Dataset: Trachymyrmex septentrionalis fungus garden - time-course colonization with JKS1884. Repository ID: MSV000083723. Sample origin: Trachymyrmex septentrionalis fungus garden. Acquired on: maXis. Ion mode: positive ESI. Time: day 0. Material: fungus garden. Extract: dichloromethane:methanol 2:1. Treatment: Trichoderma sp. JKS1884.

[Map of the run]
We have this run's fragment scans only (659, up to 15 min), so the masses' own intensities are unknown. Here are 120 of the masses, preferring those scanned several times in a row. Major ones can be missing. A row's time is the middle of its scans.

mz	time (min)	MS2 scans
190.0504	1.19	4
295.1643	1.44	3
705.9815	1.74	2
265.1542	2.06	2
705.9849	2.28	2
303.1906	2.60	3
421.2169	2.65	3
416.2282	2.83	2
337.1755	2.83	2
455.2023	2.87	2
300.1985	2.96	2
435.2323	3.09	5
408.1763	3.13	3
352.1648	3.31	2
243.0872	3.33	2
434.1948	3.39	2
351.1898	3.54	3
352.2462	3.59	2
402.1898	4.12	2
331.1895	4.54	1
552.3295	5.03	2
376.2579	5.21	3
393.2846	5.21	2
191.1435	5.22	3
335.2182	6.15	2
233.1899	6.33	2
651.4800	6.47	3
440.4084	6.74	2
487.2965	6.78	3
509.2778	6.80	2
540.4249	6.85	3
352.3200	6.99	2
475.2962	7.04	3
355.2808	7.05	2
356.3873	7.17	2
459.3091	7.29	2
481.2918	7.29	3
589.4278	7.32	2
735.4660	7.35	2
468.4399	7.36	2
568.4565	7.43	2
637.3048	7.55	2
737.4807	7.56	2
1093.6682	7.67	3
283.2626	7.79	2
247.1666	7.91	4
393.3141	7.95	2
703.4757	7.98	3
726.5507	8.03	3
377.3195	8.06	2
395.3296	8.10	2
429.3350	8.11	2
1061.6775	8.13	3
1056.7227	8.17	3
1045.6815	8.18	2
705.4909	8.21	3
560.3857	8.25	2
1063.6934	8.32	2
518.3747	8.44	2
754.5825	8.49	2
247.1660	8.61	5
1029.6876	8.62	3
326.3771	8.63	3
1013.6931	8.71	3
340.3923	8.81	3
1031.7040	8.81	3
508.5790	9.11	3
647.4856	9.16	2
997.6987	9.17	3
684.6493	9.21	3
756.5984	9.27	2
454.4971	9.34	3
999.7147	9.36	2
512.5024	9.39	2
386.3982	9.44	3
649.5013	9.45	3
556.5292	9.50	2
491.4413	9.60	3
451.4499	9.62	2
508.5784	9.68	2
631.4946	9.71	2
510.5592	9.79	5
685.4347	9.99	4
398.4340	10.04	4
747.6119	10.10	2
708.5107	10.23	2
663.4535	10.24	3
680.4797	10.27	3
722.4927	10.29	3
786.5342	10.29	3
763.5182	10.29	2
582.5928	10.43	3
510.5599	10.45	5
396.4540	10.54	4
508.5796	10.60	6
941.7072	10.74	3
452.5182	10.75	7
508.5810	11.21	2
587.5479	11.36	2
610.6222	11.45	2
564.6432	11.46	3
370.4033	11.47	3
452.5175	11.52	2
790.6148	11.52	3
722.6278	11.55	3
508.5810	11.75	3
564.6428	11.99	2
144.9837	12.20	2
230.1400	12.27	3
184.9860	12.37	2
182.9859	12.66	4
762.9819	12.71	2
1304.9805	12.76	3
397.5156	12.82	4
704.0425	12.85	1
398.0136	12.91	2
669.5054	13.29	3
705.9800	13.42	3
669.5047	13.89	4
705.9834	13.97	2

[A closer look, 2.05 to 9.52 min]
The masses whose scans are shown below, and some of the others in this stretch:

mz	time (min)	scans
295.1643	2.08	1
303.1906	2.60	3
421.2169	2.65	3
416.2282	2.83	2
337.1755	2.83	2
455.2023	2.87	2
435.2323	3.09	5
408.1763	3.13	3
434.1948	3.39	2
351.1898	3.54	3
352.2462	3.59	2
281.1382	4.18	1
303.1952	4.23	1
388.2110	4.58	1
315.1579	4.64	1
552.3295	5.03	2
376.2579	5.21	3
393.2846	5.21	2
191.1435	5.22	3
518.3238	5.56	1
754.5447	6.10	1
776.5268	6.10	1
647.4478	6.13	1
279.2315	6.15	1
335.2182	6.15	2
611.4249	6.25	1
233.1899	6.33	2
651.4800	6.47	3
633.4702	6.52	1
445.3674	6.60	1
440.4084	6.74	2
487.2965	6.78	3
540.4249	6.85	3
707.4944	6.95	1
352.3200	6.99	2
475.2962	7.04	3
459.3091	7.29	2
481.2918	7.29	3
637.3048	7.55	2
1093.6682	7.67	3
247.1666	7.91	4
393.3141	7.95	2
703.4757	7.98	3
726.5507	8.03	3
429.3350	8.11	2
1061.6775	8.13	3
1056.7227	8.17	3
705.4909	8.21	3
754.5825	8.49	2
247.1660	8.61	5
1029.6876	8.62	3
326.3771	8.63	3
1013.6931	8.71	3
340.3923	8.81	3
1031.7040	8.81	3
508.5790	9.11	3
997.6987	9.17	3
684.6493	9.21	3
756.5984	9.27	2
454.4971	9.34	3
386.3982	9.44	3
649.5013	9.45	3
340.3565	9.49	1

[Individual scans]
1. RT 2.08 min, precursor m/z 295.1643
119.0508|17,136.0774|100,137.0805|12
[M+H]+ of C15H22N2O4: H-Tyr-Leu-OH, CC(C)CC(NC(=O)C(N)Cc1ccc(O)cc1)C(=O)O, or an isomer much like it. Likely class: Carboxylic acids and derivatives.
Chance of each structure for C15H22N2O4 [M+H]+:
- H-Tyr-Leu-OH, CC(C)CC(NC(=O)C(N)Cc1ccc(O)cc1)C(=O)O 0.39
- H-Tyr-Ile-OH, CCC(C)C(NC(=O)C(N)Cc1ccc(O)cc1)C(=O)O 0.09
- none of these 0.52
Peaks:
- 119.0508 = C8H7O+
- 136.0774 = C8H10NO+

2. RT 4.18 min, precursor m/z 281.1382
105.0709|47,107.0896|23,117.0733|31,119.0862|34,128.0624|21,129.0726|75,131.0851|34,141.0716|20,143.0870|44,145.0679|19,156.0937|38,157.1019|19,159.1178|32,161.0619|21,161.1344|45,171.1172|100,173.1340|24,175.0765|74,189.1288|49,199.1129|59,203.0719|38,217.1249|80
C15H21O5+; most likely C15H20O5 as [M+H]+. No structure assigned. Likely class: Prenol lipids.
Chance of each structure for C15H20O5 [M+H]+:
- Koningic acid, CC(C)C1CCC2(CO2)C2C(=O)OCC(C(=O)O)=CC12 0.25
- CC(C)C1CCC2=C(C(=O)OC2)C1C=C(CO)C(=O)O 0.15
- aspergilloid C, CC(C)C1CCC(C(=O)O)C2C(=O)CC(C(=O)O)=CC12 0.05
- none of these 0.55
Peaks:
- 105.0709 = C8H9+
- 119.0862 = C9H11+
- 128.0624 = C10H8+•
- 131.0851 = C10H11+
- 141.0716 = C11H9+
- 143.0870 = C11H11+
- 156.0937 = C12H12+•
- 157.1019 = C12H13+
- 159.1178 = C12H15+
- 161.1344 = C12H17+
- 171.1172 = C13H15+
- 173.1340 = C13H17+
- 175.0765 = C11H11O2+
- 189.1288 = C13H17O+ (loss of C2H4O4)
- 199.1129 = C14H15O+
- 203.0719 = C12H11O3+
- 217.1249 = C14H17O2+ (loss of CH2O2 + H2O)

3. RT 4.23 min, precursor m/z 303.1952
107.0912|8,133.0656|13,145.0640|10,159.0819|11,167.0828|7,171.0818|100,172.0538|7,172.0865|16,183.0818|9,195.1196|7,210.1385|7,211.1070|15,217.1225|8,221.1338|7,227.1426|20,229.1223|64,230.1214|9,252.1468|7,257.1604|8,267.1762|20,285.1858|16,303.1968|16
Composition C19H27O3+; not identified further.
Peaks:
- 133.0656 = C9H9O+
- 159.0819 = C11H11O+
- 171.0818 = C12H11O+
- 217.1225 = C14H17O2+ (loss of C5H10O)
- 221.1338 = C17H17+
- 229.1223 = C15H17O2+ (loss of C4H10O)
- 267.1762 = C19H23O+ (loss of 2 H2O)
- 285.1858 = C19H25O2+ (loss of H2O)
- 303.1968 = precursor

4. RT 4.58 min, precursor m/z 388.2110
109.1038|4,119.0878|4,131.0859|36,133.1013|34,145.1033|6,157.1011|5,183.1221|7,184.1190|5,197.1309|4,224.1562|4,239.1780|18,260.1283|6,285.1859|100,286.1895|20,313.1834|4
Composition C22H30NO5+; not identified further.
Peaks:
- 131.0859 = C10H11+
- 133.1013 = C10H13+
- 157.1011 = C12H13+
- 260.1283 = C15H18NO3+
- 285.1859 = C19H25O2+
- 313.1834 = C20H25O3+ (loss of C2H5NO2)

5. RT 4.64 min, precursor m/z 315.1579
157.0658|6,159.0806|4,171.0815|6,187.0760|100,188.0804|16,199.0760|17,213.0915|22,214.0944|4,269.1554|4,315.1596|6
Composition C19H23O4+; not identified further. Likely class: Prenol lipids.
Peaks:
- 157.0658 = C11H9O+
- 159.0806 = C11H11O+
- 171.0815 = C12H11O+
- 187.0760 = C12H11O2+
- 199.0760 = C13H11O2+
- 213.0915 = C14H13O2+
- 269.1554 = C18H21O2+ (loss of CH2O2)
- 315.1596 = precursor

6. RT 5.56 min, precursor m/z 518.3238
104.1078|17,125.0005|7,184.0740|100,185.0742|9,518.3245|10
Lipid: LPC 18:3 (C26H48NO7P, [M+H]+). Double-bond position and branching are not determined.
Peaks:
- 104.1078 = C5H14NO+
- 125.0005 = C2H6O4P+
- 184.0740 = C5H15NO4P+
- 518.3245 = precursor

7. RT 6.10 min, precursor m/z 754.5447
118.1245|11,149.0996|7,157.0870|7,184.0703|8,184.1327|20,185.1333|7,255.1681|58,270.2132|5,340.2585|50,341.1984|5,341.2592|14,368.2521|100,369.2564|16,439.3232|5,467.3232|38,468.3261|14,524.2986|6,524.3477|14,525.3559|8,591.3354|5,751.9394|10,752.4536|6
Tentatively Hypocrin NPDG C, CCCCCCCC(=O)NC(C)(C)C(=O)NCC(=O)NC(CC(C)C)C(=O)NC(C)(C)C(=O)NCC(=O)NC(C(=O)NC(CO)CC(C)C)C(C)CC or a related isomer (C38H71N7O8, [M+H]+). Likely class: Polypeptides.
Peaks:
- 157.0870 = C8H13O3+
- 255.1681 = C8H23N4O5+
- 340.2585 = C13H34N5O5+
- 368.2521 = C14H34N5O6+
- 439.3232 = C18H43N6O6+
- 524.2986 = C26H42N3O8+
- 524.3477 = C26H46N5O6+
- 525.3559 = C28H49N2O7+

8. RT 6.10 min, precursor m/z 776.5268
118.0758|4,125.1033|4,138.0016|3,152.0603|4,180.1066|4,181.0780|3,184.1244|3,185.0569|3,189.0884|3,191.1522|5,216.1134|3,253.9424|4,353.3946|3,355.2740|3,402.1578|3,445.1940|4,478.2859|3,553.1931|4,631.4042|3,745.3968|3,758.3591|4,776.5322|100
Comes out with scan 7, and the two masses fit one molecule, C38H71N7O8, as [M+H]+ there and [M+Na]+ here. Tentatively Hypocrin NPDG C, CCCCCCCC(=O)NC(C)(C)C(=O)NCC(=O)NC(CC(C)C)C(=O)NC(C)(C)C(=O)NCC(=O)NC(C(=O)NC(CO)CC(C)C)C(C)CC or a related isomer (C38H71N7O8, [M+Na]+). Likely class: Polypeptides. Another ion of the same compound would help confirm this.
Peaks:
- 181.0780 = C12H9N2+
- 216.1134 = C12H14N3O+
- 478.2859 = C18H41N5NaO8+
- 631.4042 = C32H56N4NaO7+
- 776.5322 = precursor

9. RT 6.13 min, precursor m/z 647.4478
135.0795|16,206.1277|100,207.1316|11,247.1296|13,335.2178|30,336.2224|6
Composition C36H64NaO8+; not identified further. A better scan would help confirm this.
Peaks:
- 135.0795 = C7H12NaO+

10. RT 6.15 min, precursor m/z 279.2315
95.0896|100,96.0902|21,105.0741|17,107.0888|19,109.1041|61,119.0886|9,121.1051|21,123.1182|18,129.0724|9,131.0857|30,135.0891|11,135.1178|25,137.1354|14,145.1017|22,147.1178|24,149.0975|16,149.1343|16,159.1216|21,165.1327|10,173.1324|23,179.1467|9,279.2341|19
Composition C18H31O2+; not identified further. A better scan would help confirm this. Much of the strong signal is not assigned to this ion.

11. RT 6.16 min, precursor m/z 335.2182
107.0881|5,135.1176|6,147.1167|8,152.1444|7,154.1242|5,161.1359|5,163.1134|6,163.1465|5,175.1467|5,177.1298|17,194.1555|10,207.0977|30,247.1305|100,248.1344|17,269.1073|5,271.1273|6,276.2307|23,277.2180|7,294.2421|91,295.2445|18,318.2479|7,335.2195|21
Tentatively the lipid FA 18:2;O2 (C18H32O4, [M+Na]+).

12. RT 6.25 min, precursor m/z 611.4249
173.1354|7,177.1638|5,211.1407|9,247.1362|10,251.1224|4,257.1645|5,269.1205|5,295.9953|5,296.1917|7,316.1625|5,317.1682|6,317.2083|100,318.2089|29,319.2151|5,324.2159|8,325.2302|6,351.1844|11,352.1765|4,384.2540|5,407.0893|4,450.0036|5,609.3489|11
Best ion formula, uncertain: C36H60NaO6+. Another ion of the same compound would help confirm this.
Peaks:
- 177.1638 = C13H21+
- 317.2083 = C18H30NaO3+
- 351.1844 = C19H27O6+

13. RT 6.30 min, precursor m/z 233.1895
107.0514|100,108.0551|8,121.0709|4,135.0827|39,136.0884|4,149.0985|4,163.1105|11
Best ion formula, uncertain: C16H25O+. A better scan would help confirm this. Much of the strong signal is not assigned to this ion.

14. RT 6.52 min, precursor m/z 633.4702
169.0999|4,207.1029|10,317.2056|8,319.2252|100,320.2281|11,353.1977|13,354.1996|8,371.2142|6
Best ion formula, uncertain: C36H66NaO7+. Another ion of the same compound would help confirm this.
Peaks:
- 207.1029 = C12H15O3+
- 319.2252 = C18H32NaO3+

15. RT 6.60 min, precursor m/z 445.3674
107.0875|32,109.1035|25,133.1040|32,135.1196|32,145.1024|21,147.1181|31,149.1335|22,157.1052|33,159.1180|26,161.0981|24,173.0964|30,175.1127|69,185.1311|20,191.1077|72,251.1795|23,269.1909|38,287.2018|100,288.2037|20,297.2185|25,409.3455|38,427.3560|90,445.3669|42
Best ion formula, uncertain: C29H49O3+. A better scan would help confirm this.

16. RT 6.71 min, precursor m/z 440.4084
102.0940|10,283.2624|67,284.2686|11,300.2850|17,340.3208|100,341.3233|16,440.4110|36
Composition C27H54NO3+; not identified further. A better scan would help confirm this.

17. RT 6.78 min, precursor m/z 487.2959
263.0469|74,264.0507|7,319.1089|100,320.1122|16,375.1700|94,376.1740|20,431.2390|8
Tentatively CC(C)(C)c1cc2c(c(C(C)(C)C)c1)OP(=O)(O)Oc1c(cc(C(C)(C)C)cc1C(C)(C)C)C2 (C29H43O4P, [M+H]+). A better scan would help confirm this.
Chance of each structure for C29H43O4P [M+H]+:
- CC(C)(C)c1cc2c(c(C(C)(C)C)c1)OP(=O)(O)Oc1c(cc(C(C)(C)C)cc1C(C)(C)C)C2 0.53
- none of these 0.47
Peaks:
- 263.0469 = C13H12O4P+
- 319.1089 = C17H20O4P+
- 431.2390 = C25H36O4P+ (loss of C4H8)

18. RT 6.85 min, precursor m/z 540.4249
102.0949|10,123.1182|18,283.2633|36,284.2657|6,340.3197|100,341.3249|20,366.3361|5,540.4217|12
Best ion formula, uncertain: C31H58NO6+. A better scan would help confirm this.

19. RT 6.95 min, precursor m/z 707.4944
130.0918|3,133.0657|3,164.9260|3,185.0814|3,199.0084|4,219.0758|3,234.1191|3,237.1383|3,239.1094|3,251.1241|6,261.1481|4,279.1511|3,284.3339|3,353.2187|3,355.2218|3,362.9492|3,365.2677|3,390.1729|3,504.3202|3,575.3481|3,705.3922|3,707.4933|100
Best ion formula, uncertain: C35H72NaO12+. Another ion of the same compound would help confirm this.

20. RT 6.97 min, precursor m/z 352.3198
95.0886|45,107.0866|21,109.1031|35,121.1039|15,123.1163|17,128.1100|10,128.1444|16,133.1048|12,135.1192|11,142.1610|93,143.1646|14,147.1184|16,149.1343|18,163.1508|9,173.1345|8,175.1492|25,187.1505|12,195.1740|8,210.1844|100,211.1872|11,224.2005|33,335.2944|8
Composition C22H42NO2+; not identified further. A better scan would help confirm this. Much of the strong signal is not assigned to this ion.

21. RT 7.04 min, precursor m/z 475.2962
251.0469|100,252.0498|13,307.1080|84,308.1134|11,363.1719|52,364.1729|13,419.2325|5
Tentatively bis(2,4-ditert-butylphenyl) hydrogen phosphate, CC(C)(C)c1ccc(OP(=O)(O)Oc2ccc(C(C)(C)C)cc2C(C)(C)C)c(C(C)(C)C)c1 (C28H43O4P, [M+H]+). A better scan would help confirm this.
Chance of each structure for C28H43O4P [M+H]+:
- bis(2,4-ditert-butylphenyl) hydrogen phosphate, CC(C)(C)c1ccc(OP(=O)(O)Oc2ccc(C(C)(C)C)cc2C(C)(C)C)c(C(C)(C)C)c1 0.65
- none of these 0.35
Peaks:
- 251.0469 = C12H12O4P+
- 363.1719 = C20H28O4P+

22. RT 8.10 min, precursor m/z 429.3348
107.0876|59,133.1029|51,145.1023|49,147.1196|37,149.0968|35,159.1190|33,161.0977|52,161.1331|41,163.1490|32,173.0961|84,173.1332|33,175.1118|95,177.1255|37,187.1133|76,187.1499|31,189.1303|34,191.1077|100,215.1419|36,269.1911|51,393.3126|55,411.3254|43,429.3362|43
C28H45O3+; most likely C28H44O3 as [M+H]+. No structure assigned. Likely class: Steroids and steroid derivatives.
Chance of each structure for C28H44O3 [M+H]+:
- Ergosterol peroxide, CC(C)C(C)C=CC(C)C1CCC2C1(C)CCC1C23C=CC2(CC(O)CCC12C)OO3 0.31
- CC(C)CC=CC(C)C1CCC2C1(C)CCC1C23C=CC2(CC(C)(O)CCC12C)OO3 0.09
- CC(C)C(C)C=CC(C)C1CCC2(C)C1CCC1C3(C)CCC(O)CC34C=CC12OO4 0.04
- none of these 0.56
Peaks:
- 133.1029 = C10H13+
- 145.1023 = C11H13+
- 149.0968 = C10H13O+
- 161.0977 = C11H13O+
- 161.1331 = C12H17+
- 163.1490 = C12H19+
- 173.0961 = C12H13O+
- 173.1332 = C13H17+
- 175.1118 = C12H15O+
- 187.1133 = C13H15O+
- 187.1499 = C14H19+
- 191.1077 = C12H15O2+
- 269.1911 = C19H25O+
- 411.3254 = C28H43O2+ (loss of H2O)
- 429.3362 = precursor

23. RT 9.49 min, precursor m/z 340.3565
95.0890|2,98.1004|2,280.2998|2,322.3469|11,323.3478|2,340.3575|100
Composition C22H46NO+; not identified further.
Peaks:
- 280.2998 = C19H38N+ (loss of C3H8O)
- 322.3469 = C22H44N+ (loss of H2O)
- 340.3575 = precursor

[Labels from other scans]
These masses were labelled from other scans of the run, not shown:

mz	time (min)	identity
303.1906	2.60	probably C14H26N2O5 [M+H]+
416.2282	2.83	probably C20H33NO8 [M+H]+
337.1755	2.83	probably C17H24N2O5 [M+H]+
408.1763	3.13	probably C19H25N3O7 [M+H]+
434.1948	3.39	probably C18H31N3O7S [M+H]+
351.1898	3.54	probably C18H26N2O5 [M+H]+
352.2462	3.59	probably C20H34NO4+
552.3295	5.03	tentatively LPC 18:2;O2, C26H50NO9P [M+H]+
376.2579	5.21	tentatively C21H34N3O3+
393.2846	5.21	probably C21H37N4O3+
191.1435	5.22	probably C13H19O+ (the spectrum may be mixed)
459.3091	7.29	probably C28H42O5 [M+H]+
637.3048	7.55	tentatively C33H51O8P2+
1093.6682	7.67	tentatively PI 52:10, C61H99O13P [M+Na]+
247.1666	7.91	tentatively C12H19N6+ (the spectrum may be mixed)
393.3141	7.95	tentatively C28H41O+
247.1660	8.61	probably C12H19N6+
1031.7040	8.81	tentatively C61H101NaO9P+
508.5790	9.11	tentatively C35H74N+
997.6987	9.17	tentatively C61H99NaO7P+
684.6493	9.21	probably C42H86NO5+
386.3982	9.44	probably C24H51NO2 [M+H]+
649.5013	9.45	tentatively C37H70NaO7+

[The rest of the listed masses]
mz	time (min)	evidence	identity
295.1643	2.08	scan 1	H-Tyr-Leu-OH or an isomer, C15H22N2O4 [M+H]+
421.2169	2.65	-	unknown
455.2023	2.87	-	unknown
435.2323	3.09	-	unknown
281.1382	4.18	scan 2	probably C15H20O5 [M+H]+
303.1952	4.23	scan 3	C19H27O3+
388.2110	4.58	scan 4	C22H30NO5+
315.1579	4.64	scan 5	C19H23O4+
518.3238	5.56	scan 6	LPC 18:3, C26H48NO7P [M+H]+
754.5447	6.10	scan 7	tentatively Hypocrin NPDG C or an isomer, C38H71N7O8 [M+H]+
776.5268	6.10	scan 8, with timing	probably [M+Na]+ of the molecule that gives 754.5447 (tentatively Hypocrin NPDG C or an isomer)
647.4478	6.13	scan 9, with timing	probably [2M+Na]+ of the molecule that gives 335.2182 (tentatively FA 18:2;O2)
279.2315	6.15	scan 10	probably C18H31O2+ (the spectrum may be mixed)
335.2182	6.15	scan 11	tentatively FA 18:2;O2, C18H32O4 [M+Na]+
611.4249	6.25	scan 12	tentatively C36H60NaO6+
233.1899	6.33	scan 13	tentatively C16H25O+ (the spectrum may be mixed)
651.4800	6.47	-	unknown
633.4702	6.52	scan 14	tentatively C36H66NaO7+
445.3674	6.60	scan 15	tentatively C29H49O3+
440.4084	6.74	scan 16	probably C27H54NO3+
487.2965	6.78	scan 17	tentatively CC(C)(C)c1cc2c(c(C(C)(C)C)c1)OP(=O)(O)Oc1c(cc(C(C)(C)C)cc1C(C)(C)C)C2, C29H43O4P [M+H]+, usually a lab contaminant
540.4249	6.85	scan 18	tentatively C31H58NO6+
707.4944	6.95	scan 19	tentatively C35H72NaO12+
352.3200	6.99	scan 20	probably C22H42NO2+ (the spectrum may be mixed)
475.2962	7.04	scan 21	tentatively bis(2,4-ditert-butylphenyl) hydrogen phosphate, C28H43O4P [M+H]+, usually a lab contaminant
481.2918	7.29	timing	probably [M+Na]+ of the molecule that gives 459.3091 (C28H42O5)
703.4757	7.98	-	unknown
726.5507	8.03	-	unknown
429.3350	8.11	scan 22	probably C28H44O3 [M+H]+
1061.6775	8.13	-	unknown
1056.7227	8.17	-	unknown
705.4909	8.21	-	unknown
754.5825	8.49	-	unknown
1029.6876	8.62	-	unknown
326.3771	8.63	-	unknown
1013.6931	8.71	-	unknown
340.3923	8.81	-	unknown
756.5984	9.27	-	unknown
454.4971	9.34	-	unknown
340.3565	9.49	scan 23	C22H46NO+

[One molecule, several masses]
- At 6.10 min, 2 masses probably come from one molecule, tentatively Hypocrin NPDG C or an isomer (C38H71N7O8): 754.5447 [M+H]+ and 776.5268 [M+Na]+.
- At 6.15 min, 2 masses probably come from one molecule, tentatively FA 18:2;O2 (C18H32O4): 335.2182 [M+Na]+ and 647.4478 [2M+Na]+.
- At 7.29 min, 2 masses probably come from one molecule, C28H42O5: 459.3091 [M+H]+ and 481.2918 [M+Na]+.